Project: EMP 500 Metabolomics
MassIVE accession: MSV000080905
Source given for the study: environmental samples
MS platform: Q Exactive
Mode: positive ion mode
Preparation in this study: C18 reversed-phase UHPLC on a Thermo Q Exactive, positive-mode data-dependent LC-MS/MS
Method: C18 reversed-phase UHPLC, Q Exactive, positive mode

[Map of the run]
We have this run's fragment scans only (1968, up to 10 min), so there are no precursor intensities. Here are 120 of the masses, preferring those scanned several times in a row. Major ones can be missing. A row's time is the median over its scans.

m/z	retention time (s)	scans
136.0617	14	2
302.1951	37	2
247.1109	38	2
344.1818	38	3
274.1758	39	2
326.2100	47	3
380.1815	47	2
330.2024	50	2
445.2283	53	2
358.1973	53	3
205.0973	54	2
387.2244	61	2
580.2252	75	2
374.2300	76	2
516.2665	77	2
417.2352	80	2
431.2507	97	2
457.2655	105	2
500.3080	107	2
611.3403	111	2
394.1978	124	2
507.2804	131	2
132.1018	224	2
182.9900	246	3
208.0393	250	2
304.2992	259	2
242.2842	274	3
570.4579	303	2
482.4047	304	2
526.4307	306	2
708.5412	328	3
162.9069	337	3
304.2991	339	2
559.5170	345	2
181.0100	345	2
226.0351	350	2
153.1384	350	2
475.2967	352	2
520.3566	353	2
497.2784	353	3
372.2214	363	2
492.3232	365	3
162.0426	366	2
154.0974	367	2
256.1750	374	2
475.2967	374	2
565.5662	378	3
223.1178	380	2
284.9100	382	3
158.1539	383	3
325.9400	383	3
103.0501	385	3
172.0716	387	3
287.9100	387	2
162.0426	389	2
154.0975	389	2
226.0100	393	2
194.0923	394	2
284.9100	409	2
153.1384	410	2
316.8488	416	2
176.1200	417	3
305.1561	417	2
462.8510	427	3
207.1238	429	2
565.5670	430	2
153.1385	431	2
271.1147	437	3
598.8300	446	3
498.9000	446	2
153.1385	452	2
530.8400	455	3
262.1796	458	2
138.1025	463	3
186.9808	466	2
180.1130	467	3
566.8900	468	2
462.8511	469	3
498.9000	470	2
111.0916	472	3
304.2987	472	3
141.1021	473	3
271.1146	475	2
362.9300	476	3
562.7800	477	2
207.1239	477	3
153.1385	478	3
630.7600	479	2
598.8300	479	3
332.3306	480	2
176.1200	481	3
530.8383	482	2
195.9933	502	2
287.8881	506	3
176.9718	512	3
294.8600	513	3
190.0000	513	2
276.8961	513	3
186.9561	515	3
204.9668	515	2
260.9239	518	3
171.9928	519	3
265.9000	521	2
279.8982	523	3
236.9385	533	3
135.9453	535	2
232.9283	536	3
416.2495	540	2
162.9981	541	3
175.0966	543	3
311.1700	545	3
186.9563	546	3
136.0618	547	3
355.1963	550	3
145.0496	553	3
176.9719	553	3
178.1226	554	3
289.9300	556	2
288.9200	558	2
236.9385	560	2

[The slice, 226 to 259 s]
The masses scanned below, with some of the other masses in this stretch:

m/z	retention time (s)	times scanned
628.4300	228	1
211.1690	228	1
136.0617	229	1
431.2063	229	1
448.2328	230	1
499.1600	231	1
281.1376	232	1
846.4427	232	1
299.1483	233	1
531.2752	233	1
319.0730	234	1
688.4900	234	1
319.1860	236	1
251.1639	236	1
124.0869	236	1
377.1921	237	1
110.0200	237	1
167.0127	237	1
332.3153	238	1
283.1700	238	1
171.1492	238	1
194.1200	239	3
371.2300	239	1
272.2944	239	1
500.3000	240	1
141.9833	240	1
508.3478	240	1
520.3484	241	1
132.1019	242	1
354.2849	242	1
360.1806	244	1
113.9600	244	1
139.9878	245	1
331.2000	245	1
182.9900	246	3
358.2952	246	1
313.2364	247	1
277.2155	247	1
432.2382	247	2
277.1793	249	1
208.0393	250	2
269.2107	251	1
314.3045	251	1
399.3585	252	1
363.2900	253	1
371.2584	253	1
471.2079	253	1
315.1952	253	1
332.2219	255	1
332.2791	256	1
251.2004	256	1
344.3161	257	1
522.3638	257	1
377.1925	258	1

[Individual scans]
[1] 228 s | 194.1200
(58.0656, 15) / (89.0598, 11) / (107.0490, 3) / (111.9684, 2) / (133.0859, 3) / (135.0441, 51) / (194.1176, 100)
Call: Ion C11H16NO2+, likely [M+H]+ of C11H15NO2; structure open.
Candidates for C11H15NO2 [M+H]+, with the chance of each: Butyl 4-aminobenzoate, CCCCOC(=O)c1ccc(N)cc1: 0.20 | pentyl pyridine-4-carboxylate, CCCCCOC(=O)c1ccncc1: 0.04 | other: 0.76
Peak formulas, by exact mass: m/z 58.0656 C3H8N+ | m/z 107.0490 C7H7O+ loss of C4H9NO | m/z 135.0441 C8H7O2+ loss of C3H9N | m/z 194.1176 precursor

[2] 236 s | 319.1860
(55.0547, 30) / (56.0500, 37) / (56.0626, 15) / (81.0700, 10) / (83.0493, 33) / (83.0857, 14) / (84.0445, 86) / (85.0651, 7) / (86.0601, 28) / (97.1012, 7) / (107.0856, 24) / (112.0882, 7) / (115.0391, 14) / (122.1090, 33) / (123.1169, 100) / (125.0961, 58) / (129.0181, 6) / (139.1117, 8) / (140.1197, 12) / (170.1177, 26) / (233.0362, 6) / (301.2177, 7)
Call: Ion C14H27N2O6+, likely [M+NH4]+ of C14H23NO6; structure open. This ion alone may not settle the call.
Peak formulas, by exact mass: m/z 55.0547 C4H7+ | m/z 56.0500 C3H6N+ | m/z 81.0700 C6H9+ | m/z 83.0493 C5H7O+ | m/z 83.0857 C6H11+ | m/z 84.0445 C4H6NO+ | m/z 85.0651 C5H9O+ | m/z 86.0601 C4H8NO+ | m/z 97.1012 C7H13+ | m/z 107.0856 C8H11+ | m/z 115.0391 C5H7O3+ | m/z 123.1169 C9H15+ | m/z 125.0961 C8H13O+ | m/z 129.0181 C5H5O4+ | m/z 139.1117 C9H15O+ | m/z 170.1177 C9H16NO2+

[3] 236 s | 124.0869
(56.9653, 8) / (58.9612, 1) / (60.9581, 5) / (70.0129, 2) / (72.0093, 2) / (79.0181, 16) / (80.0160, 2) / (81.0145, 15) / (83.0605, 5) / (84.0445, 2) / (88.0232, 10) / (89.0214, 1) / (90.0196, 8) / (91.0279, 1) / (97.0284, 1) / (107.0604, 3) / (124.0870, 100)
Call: Best ion formula, uncertain: C6H10N3+.

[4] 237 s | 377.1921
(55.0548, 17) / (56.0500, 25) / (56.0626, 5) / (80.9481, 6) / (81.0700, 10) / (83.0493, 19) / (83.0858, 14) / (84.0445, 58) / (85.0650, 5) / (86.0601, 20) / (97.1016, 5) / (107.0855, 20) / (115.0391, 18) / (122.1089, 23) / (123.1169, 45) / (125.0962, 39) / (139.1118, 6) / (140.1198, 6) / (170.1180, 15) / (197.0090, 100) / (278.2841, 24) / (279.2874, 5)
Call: Best ion formula, uncertain: C19H30NaO6+. This scan alone may not settle the call.

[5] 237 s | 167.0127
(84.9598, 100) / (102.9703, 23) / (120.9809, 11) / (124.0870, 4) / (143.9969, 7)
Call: Likely calcium adduct ion: CaC5H7N2O2+.

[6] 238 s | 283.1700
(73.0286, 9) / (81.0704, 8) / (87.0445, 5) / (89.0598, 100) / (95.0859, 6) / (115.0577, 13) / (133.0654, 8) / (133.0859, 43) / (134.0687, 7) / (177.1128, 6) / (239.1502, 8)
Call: Small ions: 95.0859 C7H11+, 89.0598 C4H9O2+, 87.0445 C4H7O2+, 81.0704 C6H9+, 73.0286 C3H5O2+. Commonly read as 89.0598 (polyethylene glycol unit), though other structures fit.

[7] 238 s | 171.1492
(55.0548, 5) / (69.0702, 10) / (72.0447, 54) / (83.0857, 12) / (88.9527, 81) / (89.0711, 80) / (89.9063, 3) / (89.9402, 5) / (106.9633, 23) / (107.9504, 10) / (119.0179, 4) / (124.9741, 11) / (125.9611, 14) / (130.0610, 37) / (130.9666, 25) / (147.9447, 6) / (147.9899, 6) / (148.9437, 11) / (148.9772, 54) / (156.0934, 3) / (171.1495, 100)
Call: Ion C9H19N2O+, likely [M+H]+ of C9H18N2O; structure open.

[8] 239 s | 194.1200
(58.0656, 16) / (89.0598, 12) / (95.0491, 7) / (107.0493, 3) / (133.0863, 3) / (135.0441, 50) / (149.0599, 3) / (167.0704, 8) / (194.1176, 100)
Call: Ion C11H16NO2+, likely [M+H]+ of C11H15NO2; structure open.
Candidates for C11H15NO2 [M+H]+, with the chance of each: Butyl 4-aminobenzoate, CCCCOC(=O)c1ccc(N)cc1: 0.20 | pentyl pyridine-4-carboxylate, CCCCCOC(=O)c1ccncc1: 0.04 | other: 0.76
Peak formulas, by exact mass: m/z 58.0656 C3H8N+ | m/z 95.0491 C6H7O+ loss of C5H9NO | m/z 107.0493 C7H7O+ loss of C4H9NO | m/z 135.0441 C8H7O2+ loss of C3H9N | m/z 149.0599 C9H9O2+ loss of C2H7N | m/z 194.1176 precursor

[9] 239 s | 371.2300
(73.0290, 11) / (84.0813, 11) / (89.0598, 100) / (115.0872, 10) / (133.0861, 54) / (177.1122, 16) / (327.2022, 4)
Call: Small ions: 115.0872 C5H11N2O+, 89.0598 C4H9O2+, 84.0813 C5H10N+, 73.0290 C3H5O2+. Commonly read as 89.0598 (polyethylene glycol unit), though other structures fit.

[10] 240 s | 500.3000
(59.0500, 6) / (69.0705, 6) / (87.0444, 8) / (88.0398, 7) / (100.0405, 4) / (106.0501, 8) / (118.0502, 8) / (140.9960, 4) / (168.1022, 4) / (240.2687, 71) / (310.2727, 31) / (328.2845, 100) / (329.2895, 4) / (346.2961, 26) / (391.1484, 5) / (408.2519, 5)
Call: Small ions: 118.0502 C4H8NO3+, 106.0501 C3H8NO3+, 88.0398 C3H6NO2+, 87.0444 C4H7O2+, 69.0705 C5H9+, 59.0500 C3H7O+. Ranked ion formulas (unconfirmed): C22H47NO9P+ 0.16.

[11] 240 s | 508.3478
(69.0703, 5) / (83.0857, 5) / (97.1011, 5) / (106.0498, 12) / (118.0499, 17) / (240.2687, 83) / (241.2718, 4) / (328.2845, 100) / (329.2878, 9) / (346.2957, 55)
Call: A weak lead: HexCer 19:0;O3, C25H49NO9, [M+H]+.
Peak formulas, by exact mass: m/z 69.0703 C5H9+ | m/z 83.0857 C6H11+ | m/z 97.1011 C7H13+ | m/z 106.0498 C3H8NO3+ | m/z 118.0499 C4H8NO3+ | m/z 240.2687 C16H34N+ | m/z 328.2845 C19H38NO3+ | m/z 346.2957 C19H40NO4+

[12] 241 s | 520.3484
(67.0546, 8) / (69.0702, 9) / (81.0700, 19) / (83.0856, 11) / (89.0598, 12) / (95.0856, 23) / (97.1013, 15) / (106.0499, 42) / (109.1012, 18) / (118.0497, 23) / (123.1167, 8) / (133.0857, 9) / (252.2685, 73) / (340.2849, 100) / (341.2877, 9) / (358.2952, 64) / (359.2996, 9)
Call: Best ion formula, uncertain: C26H50NO9+.
Peak formulas, by exact mass: m/z 67.0546 C5H7+ | m/z 69.0702 C5H9+ | m/z 81.0700 C6H9+ | m/z 83.0856 C6H11+ | m/z 89.0598 C4H9O2+ | m/z 95.0856 C7H11+ | m/z 97.1013 C7H13+ | m/z 106.0499 C3H8NO3+ | m/z 109.1012 C8H13+ | m/z 118.0497 C4H8NO3+ | m/z 123.1167 C9H15+ | m/z 133.0857 C6H13O3+ | m/z 252.2685 C17H34N+ | m/z 340.2849 C20H38NO3+ | m/z 358.2952 C20H40NO4+

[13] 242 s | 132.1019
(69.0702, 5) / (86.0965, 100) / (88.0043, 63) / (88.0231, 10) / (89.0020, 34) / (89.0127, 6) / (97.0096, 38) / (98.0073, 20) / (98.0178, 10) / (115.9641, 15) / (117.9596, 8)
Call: [M+H]+ of C6H13NO2; a weak lead is Leucine, CC(C)CC(N)C(=O)O or something close to it. Some main peaks are unassigned, so the spectrum may be mixed.

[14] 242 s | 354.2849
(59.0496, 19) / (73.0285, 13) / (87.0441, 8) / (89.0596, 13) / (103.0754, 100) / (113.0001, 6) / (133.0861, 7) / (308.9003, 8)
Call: Ion C17H40NO6+, likely [M+NH4]+ of C17H36O6; structure open. Likely class: Organooxygen compounds.
Candidates for C17H36O6 [M+NH4]+, with the chance of each: CCCCCCOCCOCCOCCOCCOCCOC: 0.15 | other: 0.85
Peak formulas, by exact mass: m/z 59.0496 C3H7O+ | m/z 73.0285 C3H5O2+ | m/z 87.0441 C4H7O2+ | m/z 89.0596 C4H9O2+ | m/z 103.0754 C5H11O2+ | m/z 133.0861 C6H13O3+

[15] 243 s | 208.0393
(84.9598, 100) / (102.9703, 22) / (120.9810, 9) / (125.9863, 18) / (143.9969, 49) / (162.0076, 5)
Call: Likely calcium adduct ion: CaC7H10N3O2+.

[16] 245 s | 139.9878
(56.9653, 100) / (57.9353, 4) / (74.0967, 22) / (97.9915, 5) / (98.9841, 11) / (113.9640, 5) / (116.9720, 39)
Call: Likely inorganic or metal-containing ion.

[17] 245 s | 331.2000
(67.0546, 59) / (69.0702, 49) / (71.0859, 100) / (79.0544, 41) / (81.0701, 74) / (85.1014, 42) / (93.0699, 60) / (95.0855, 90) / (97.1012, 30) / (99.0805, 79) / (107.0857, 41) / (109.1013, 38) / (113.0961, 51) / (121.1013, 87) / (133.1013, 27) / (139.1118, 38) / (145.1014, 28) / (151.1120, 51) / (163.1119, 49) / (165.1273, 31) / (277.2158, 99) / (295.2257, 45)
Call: Small ions: 151.1120 C10H15O+, 145.1014 C11H13+, 133.1013 C10H13+, 121.1013 C9H13+, 109.1013 C8H13+, 107.0857 C8H11+, 97.1012 C7H13+, 95.0855 C7H11+, 93.0699 C7H9+, 85.1014 C6H13+, 81.0701 C6H9+, 79.0544 C6H7+, 71.0859 C5H11+, 69.0702 C5H9+, 67.0546 C5H7+.

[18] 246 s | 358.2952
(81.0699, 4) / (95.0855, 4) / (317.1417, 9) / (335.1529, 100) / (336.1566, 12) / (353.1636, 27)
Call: Best ion formula, uncertain: C20H40NO4+. This scan alone may not settle the call. Some main peaks are unassigned, so the spectrum may be mixed.

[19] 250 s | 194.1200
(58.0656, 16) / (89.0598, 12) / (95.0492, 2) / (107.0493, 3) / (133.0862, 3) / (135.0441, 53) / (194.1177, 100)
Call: Ion C11H16NO2+, likely [M+H]+ of C11H15NO2; structure open.
Candidates for C11H15NO2 [M+H]+, with the chance of each: Butyl 4-aminobenzoate, CCCCOC(=O)c1ccc(N)cc1: 0.20 | pentyl pyridine-4-carboxylate, CCCCCOC(=O)c1ccncc1: 0.04 | other: 0.76
Peak formulas, by exact mass: m/z 58.0656 C3H8N+ | m/z 95.0492 C6H7O+ loss of C5H9NO | m/z 107.0493 C7H7O+ loss of C4H9NO | m/z 135.0441 C8H7O2+ loss of C3H9N | m/z 194.1177 precursor

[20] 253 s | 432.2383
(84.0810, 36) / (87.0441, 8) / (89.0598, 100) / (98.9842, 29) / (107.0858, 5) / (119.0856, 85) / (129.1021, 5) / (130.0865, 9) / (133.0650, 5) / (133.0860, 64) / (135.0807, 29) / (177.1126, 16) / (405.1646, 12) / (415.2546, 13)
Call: The ion is C24H34NO6+. This scan alone may not settle the call.
Peak formulas, by exact mass: m/z 87.0441 C4H7O2+ | m/z 107.0858 C8H11+ | m/z 119.0856 C9H11+ | m/z 133.0650 C9H9O+ | m/z 135.0807 C9H11O+

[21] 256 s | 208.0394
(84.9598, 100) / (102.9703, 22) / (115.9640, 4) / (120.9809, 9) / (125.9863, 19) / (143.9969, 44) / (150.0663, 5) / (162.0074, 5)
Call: Likely calcium adduct ion: CaC7H10N3O2+.

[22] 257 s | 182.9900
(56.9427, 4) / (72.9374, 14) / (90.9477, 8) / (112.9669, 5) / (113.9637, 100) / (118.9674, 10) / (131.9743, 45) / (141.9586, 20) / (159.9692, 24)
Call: Likely inorganic or metal-containing ion.

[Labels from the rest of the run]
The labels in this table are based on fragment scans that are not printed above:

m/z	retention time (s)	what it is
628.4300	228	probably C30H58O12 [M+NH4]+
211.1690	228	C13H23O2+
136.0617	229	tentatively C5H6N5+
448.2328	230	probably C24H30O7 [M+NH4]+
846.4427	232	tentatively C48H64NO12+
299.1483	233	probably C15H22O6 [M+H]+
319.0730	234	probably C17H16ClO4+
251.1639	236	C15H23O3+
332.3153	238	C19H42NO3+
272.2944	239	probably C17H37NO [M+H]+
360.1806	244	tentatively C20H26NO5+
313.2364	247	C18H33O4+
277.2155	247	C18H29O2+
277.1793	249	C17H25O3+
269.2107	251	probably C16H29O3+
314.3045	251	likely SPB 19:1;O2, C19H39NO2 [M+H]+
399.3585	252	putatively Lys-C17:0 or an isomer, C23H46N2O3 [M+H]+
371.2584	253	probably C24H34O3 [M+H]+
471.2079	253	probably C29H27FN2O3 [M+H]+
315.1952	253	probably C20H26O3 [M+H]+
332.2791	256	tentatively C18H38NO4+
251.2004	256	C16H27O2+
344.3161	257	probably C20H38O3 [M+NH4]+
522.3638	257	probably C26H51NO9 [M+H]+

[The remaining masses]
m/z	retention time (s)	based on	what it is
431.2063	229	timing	probably [M+H]+ of the molecule that gives 448.2328 (C24H30O7)
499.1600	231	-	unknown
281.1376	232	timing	probably [M+H-H2O]+ of the molecule that gives 299.1483 (C15H22O6)
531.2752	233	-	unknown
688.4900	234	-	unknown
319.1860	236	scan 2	probably C14H23NO6 [M+NH4]+
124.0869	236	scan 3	tentatively C6H10N3+
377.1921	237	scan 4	tentatively C19H30NaO6+
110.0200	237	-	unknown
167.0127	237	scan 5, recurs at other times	probably a calcium adduct ion (perhaps background, or a peak's tail)
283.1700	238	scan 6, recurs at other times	unknown (perhaps background, or a peak's tail)
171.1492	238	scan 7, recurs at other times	probably C9H18N2O [M+H]+ (perhaps background, or a peak's tail)
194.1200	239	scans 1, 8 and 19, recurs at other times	probably C11H15NO2 [M+H]+ (perhaps background, or a peak's tail)
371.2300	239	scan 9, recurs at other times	unknown (perhaps background, or a peak's tail)
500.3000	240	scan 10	unknown
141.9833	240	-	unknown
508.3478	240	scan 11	tentatively HexCer 19:0;O3, C25H49NO9 [M+H]+
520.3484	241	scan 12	tentatively C26H50NO9+
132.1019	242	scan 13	tentatively Leucine or an isomer, C6H13NO2 [M+H]+ (the spectrum may be mixed)
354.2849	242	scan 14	probably C17H36O6 [M+NH4]+
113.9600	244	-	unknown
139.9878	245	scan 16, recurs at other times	probably an inorganic or metal-containing ion (perhaps background, or a peak's tail)
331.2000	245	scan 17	unknown
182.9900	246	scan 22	probably an inorganic or metal-containing ion
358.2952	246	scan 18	tentatively C20H40NO4+ (the spectrum may be mixed)
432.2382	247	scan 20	probably C24H34NO6+
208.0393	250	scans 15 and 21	probably a calcium adduct ion
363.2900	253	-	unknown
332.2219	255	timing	probably [M+NH4]+ of the molecule that gives 315.1952 (C20H26O3)
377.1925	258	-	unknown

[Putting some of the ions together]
- At 230 s, 2 masses probably come from one molecule, C24H30O7: 448.2328 [M+NH4]+ and 431.2063 [M+H]+.
- At 233 s, 2 masses probably come from one molecule, C15H22O6: 299.1483 [M+H]+ and 281.1376 [M+H-H2O]+.
- At 253 s, 2 masses probably come from one molecule, C20H26O3: 315.1952 [M+H]+ and 332.2219 [M+NH4]+.